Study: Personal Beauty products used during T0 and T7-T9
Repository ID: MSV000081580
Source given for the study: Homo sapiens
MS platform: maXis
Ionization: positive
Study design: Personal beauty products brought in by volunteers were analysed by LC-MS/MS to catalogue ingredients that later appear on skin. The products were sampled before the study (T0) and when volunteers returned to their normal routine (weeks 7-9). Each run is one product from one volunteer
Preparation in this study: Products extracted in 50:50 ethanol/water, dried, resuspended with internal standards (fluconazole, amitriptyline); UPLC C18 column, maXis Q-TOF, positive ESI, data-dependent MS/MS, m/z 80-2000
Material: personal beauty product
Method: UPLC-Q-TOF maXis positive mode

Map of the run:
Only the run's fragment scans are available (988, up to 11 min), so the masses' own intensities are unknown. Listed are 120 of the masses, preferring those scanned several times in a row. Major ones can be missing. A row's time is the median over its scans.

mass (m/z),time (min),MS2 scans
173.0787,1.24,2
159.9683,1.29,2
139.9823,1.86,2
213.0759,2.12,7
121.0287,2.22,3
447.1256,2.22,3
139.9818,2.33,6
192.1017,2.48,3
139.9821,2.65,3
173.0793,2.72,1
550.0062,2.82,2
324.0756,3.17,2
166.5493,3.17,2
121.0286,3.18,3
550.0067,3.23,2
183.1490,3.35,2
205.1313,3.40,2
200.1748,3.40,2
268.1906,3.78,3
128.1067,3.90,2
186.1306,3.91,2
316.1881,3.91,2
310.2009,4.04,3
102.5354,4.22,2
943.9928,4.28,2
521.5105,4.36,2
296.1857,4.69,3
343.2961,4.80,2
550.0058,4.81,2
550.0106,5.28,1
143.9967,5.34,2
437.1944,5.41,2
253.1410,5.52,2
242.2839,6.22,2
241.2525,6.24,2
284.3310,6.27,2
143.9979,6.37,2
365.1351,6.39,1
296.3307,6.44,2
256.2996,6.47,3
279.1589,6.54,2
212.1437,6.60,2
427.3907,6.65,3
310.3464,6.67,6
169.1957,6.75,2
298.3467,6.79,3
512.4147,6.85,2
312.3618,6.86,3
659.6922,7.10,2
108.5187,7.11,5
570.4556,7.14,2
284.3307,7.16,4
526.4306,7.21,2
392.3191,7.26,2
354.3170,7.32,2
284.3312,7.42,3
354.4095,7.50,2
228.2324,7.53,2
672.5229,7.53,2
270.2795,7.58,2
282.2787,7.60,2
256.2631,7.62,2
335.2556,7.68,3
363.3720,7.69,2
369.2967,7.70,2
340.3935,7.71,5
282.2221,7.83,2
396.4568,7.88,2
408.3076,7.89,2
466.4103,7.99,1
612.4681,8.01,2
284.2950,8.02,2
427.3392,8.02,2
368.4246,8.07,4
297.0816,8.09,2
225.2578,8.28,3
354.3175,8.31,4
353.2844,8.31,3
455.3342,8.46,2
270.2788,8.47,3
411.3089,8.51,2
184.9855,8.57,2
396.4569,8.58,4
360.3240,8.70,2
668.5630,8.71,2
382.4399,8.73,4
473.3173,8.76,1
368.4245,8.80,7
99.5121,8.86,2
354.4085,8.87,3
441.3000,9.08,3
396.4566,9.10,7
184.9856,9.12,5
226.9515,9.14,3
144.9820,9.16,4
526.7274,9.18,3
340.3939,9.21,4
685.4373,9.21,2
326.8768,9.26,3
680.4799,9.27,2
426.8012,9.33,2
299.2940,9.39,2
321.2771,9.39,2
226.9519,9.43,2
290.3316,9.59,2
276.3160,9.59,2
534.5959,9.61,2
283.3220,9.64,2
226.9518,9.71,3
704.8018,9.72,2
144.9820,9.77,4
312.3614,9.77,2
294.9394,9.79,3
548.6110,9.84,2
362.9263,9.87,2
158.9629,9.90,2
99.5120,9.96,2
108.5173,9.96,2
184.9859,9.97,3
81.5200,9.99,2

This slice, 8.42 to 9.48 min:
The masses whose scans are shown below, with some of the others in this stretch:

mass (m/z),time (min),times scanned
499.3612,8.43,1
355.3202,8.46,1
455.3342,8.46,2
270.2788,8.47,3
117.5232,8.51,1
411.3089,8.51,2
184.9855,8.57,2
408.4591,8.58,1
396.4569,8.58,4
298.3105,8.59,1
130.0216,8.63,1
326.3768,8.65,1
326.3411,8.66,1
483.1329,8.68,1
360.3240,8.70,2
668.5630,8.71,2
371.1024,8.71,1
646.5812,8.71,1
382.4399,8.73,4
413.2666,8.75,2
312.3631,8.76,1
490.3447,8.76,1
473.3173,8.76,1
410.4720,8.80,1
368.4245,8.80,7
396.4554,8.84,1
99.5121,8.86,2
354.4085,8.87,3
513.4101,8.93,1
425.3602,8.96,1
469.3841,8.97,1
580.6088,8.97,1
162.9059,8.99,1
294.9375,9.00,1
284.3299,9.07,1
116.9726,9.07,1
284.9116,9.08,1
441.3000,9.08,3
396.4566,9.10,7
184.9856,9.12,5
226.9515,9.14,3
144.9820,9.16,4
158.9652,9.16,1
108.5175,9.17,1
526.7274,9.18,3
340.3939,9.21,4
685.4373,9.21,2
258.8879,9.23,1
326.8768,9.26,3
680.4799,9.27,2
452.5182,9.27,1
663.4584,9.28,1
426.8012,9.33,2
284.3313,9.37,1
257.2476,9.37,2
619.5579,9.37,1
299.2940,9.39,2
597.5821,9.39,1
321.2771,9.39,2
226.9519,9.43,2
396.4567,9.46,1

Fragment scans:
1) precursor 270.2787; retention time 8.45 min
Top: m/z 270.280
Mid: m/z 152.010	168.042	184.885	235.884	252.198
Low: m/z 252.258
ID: Ion formula probably C17H36NO+. A better scan would help confirm this.

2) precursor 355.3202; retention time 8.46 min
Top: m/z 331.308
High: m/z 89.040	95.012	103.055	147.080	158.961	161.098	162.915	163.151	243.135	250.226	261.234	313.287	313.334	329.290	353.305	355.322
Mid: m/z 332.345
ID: Ion formula probably C22H43O3+. This ion alone may not settle the call. Much of the strong signal is not assigned to this ion.

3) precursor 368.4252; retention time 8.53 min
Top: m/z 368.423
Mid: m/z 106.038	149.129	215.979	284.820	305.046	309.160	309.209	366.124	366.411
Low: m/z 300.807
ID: Ion formula probably C25H54N+.

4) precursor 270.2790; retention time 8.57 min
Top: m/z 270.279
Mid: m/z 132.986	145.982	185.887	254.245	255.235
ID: Ion formula probably C17H36NO+.

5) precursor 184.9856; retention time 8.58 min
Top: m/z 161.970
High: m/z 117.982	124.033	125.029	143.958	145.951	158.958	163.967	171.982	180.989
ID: Likely inorganic or metal-containing ion. A better scan would help confirm this. Confidence 0.78.

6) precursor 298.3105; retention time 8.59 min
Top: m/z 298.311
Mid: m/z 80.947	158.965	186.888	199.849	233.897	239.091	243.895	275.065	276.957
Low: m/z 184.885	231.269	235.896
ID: Ion formula probably C19H40NO+.

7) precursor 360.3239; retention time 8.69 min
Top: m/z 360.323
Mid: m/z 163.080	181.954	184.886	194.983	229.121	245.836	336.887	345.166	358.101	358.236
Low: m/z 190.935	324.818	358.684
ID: The ion is C22H43NNaO+. This ion alone may not settle the call. Much of the strong signal is not assigned to this ion.

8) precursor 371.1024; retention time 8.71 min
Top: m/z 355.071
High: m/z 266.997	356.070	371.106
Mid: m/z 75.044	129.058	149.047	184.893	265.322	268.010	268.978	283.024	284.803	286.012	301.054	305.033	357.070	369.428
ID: Likely siloxane background ion. A better scan would help confirm this. Confidence 0.93.

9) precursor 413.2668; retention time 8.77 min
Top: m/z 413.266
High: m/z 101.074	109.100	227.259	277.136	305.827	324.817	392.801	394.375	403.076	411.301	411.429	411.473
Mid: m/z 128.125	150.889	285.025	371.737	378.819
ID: The ion is C24H38NaO4+. A better scan would help confirm this. Much of the strong signal is not assigned to this ion.

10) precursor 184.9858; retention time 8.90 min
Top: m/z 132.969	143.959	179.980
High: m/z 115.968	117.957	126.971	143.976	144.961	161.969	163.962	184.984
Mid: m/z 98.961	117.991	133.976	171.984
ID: Likely inorganic or metal-containing ion. A better scan would help confirm this. Confidence 0.78.

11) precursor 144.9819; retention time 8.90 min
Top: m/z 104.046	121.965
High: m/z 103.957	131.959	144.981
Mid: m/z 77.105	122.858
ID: Likely inorganic or metal-containing ion. A better scan would help confirm this. Confidence 0.73.

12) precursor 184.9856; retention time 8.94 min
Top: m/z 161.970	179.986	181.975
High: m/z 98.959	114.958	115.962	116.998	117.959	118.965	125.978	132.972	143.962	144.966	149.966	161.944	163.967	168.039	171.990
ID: Likely inorganic or metal-containing ion. A better scan would help confirm this. Confidence 0.78.

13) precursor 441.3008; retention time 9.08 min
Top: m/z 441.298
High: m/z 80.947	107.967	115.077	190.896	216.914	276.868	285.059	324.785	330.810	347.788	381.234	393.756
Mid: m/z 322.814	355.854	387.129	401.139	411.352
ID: Ion formula probably C26H42NaO4+. This ion alone may not settle the call. Much of the strong signal is not assigned to this ion.

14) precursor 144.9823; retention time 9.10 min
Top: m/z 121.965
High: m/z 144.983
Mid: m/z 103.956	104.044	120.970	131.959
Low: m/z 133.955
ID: Reads as iron adduct ion (FeC3H7NO2+). A better scan would help confirm this. Confidence 0.93.

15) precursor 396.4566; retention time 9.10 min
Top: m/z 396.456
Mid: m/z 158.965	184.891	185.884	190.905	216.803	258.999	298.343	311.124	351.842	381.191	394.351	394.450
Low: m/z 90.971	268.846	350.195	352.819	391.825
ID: Ion formula probably C27H58N+. Much of the strong signal is not assigned to this ion.

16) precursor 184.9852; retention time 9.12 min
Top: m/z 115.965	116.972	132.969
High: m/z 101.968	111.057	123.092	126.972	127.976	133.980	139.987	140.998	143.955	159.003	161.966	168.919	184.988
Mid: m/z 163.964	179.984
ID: Likely inorganic or metal-containing ion. A better scan would help confirm this. Confidence 0.78.

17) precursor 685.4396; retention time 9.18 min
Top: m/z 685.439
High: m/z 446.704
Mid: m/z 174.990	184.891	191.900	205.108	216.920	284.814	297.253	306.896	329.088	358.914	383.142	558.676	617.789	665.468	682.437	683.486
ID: The ion is C42H63NaO4P+. This ion alone may not settle the call. Much of the strong signal is not assigned to this ion.

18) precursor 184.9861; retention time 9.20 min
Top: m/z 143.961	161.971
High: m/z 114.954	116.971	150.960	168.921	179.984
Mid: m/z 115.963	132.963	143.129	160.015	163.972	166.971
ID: Likely inorganic or metal-containing ion. Confidence 0.80.

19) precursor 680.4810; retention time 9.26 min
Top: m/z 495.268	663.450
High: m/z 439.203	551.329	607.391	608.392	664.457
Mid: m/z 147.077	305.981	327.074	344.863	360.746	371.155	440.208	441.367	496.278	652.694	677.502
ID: Neutral losses: NH3 to 663.450. [M+NH4]+ of C42H63O4P, probably Tris(2,4-di-tert-butylphenyl)phosphate, CC(C)(C)c1ccc(OP(=O)(Oc2ccc(C(C)(C)C)cc2C(C)(C)C)Oc2ccc(C(C)(C)C)cc2C(C)(C)C)c(C(C)(C)C)c1.

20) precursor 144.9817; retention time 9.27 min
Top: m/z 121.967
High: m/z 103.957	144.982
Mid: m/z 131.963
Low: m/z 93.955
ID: Reads as iron adduct ion (FeC3H7NO2+). A better scan would help confirm this. Confidence 0.93.

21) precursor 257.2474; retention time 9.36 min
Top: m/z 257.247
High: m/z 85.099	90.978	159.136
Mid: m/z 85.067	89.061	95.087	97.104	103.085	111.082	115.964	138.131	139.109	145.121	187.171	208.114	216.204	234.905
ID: Ion formula probably C16H33O2+. Much of the strong signal is not assigned to this ion.

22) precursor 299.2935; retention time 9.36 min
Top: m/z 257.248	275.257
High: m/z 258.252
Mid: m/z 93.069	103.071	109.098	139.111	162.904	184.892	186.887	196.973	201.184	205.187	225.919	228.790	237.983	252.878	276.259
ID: Neutral losses: C3H6 to 257.248. Tentatively Isopropyl palmitate, CCCCCCCCCCCCCCCC(=O)OC(C)C or a related isomer (C19H38O2, [M+H]+). Much of the strong signal is not assigned to this ion.

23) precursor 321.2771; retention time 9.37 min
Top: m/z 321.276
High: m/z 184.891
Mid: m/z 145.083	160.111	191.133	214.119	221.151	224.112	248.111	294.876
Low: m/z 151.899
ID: Elutes with scan 22, and together they fit one molecule, C19H38O2, as [M+H]+ there and [M+Na]+ here. The ion is then C19H38NaO2+.

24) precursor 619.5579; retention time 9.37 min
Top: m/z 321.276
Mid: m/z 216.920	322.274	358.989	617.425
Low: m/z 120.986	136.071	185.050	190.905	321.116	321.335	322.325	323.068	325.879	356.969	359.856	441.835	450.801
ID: Comes out with scan 22, and the two masses fit one molecule, C19H38O2, as [M+H]+ there and [2M+Na]+ here. The ion is then C38H76NaO4+.

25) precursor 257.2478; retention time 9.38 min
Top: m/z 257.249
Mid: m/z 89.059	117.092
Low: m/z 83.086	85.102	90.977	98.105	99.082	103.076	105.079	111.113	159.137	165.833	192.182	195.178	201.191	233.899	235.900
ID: The ion is C16H33O2+.

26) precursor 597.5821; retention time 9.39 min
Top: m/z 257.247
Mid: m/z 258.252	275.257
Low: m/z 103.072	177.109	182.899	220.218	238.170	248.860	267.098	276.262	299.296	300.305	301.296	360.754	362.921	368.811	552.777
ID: Appears at about the same time as scan 22, and together they fit one molecule, C19H38O2, as [M+H]+ there and [2M+H]+ here. That would make the ion C38H77O4+.

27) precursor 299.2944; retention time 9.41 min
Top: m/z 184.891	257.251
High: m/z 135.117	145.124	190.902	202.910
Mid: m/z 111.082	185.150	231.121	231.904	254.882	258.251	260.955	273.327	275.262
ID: Ion formula probably C19H39O2+. Much of the strong signal is not assigned to this ion.

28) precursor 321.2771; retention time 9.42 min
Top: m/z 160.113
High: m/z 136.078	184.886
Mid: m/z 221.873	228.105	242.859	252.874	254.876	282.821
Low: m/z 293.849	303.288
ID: Elutes with scan 22, and together they fit one molecule, C19H38O2, as [M+H]+ there and [M+Na]+ here. The ion is then C19H38NaO2+.

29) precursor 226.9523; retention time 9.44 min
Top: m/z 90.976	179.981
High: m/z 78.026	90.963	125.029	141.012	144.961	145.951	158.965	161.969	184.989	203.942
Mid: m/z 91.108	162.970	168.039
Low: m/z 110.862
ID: Likely salt cluster ion. A better scan would help confirm this. Confidence 0.76.

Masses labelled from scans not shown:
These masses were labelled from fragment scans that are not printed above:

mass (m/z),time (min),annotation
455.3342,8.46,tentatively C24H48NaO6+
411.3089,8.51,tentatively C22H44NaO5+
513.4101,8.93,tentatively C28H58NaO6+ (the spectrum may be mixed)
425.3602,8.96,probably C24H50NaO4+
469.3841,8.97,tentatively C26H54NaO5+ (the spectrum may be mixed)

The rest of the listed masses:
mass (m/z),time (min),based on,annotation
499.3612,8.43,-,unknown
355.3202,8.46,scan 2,tentatively C22H43O3+ (the spectrum may be mixed)
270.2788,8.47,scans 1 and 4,tentatively C17H36NO+
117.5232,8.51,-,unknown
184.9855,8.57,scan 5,probably an inorganic or metal-containing ion
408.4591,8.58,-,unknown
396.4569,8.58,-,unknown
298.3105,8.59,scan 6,tentatively C19H40NO+
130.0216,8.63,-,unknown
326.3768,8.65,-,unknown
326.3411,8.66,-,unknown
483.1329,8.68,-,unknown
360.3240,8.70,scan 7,probably C22H43NNaO+ (the spectrum may be mixed)
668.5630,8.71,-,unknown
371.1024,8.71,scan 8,probably a siloxane background ion
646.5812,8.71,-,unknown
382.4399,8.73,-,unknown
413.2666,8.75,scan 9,probably C24H38NaO4+ (the spectrum may be mixed)
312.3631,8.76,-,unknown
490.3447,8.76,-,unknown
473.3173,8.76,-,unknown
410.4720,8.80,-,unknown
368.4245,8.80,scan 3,tentatively C25H54N+
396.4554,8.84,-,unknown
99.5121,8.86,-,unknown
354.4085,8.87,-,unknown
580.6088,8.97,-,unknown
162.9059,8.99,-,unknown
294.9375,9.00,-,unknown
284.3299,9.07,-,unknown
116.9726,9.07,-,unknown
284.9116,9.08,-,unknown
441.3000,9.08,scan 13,tentatively C26H42NaO4+ (the spectrum may be mixed)
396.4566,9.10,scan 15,tentatively C27H58N+ (the spectrum may be mixed)
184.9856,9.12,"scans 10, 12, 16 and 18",probably an inorganic or metal-containing ion
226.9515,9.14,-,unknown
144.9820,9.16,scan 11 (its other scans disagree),probably an inorganic or metal-containing ion
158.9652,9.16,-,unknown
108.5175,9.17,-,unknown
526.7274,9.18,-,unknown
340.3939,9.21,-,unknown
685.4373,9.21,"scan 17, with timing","probably [M+Na]+ of the molecule that gives 680.4799 (likely Tris(2,4-di-tert-butylphenyl)phosphate), usually a lab contaminant"
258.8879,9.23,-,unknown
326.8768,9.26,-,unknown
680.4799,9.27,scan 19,"likely Tris(2,4-di-tert-butylphenyl)phosphate, C42H63O4P [M+NH4]+, usually a lab contaminant"
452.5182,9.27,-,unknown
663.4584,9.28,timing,"probably [M+H]+ of the molecule that gives 680.4799 (likely Tris(2,4-di-tert-butylphenyl)phosphate), usually a lab contaminant"
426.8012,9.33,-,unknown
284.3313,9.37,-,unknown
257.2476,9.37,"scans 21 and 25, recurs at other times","tentatively C16H33O2+ (the spectrum may be mixed) (perhaps background, or a peak's tail)"
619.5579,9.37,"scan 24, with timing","probably [2M+Na]+ of the molecule that gives 299.2940 (tentatively Isopropyl palmitate or an isomer), usually a lab contaminant"
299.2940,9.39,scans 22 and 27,"tentatively Isopropyl palmitate or an isomer, C19H38O2 [M+H]+ (the spectrum may be mixed), usually a lab contaminant"
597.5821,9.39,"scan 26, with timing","probably [2M+H]+ of the molecule that gives 299.2940 (tentatively Isopropyl palmitate or an isomer), usually a lab contaminant"
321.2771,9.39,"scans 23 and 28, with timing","probably [M+Na]+ of the molecule that gives 299.2940 (tentatively Isopropyl palmitate or an isomer), usually a lab contaminant"
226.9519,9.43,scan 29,probably a salt cluster ion
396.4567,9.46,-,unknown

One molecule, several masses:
- At 9.27 min, 3 masses probably come from one molecule, likely Tris(2,4-di-tert-butylphenyl)phosphate (C42H63O4P), usually a lab contaminant: 680.4799 [M+NH4]+, 663.4584 [M+H]+ and 685.4373 [M+Na]+.
- At 9.39 min, 4 masses probably come from one molecule, tentatively Isopropyl palmitate or an isomer (C19H38O2), usually a lab contaminant: 299.2940 [M+H]+, 321.2771 [M+Na]+, 597.5821 [2M+H]+ and 619.5579 [2M+Na]+.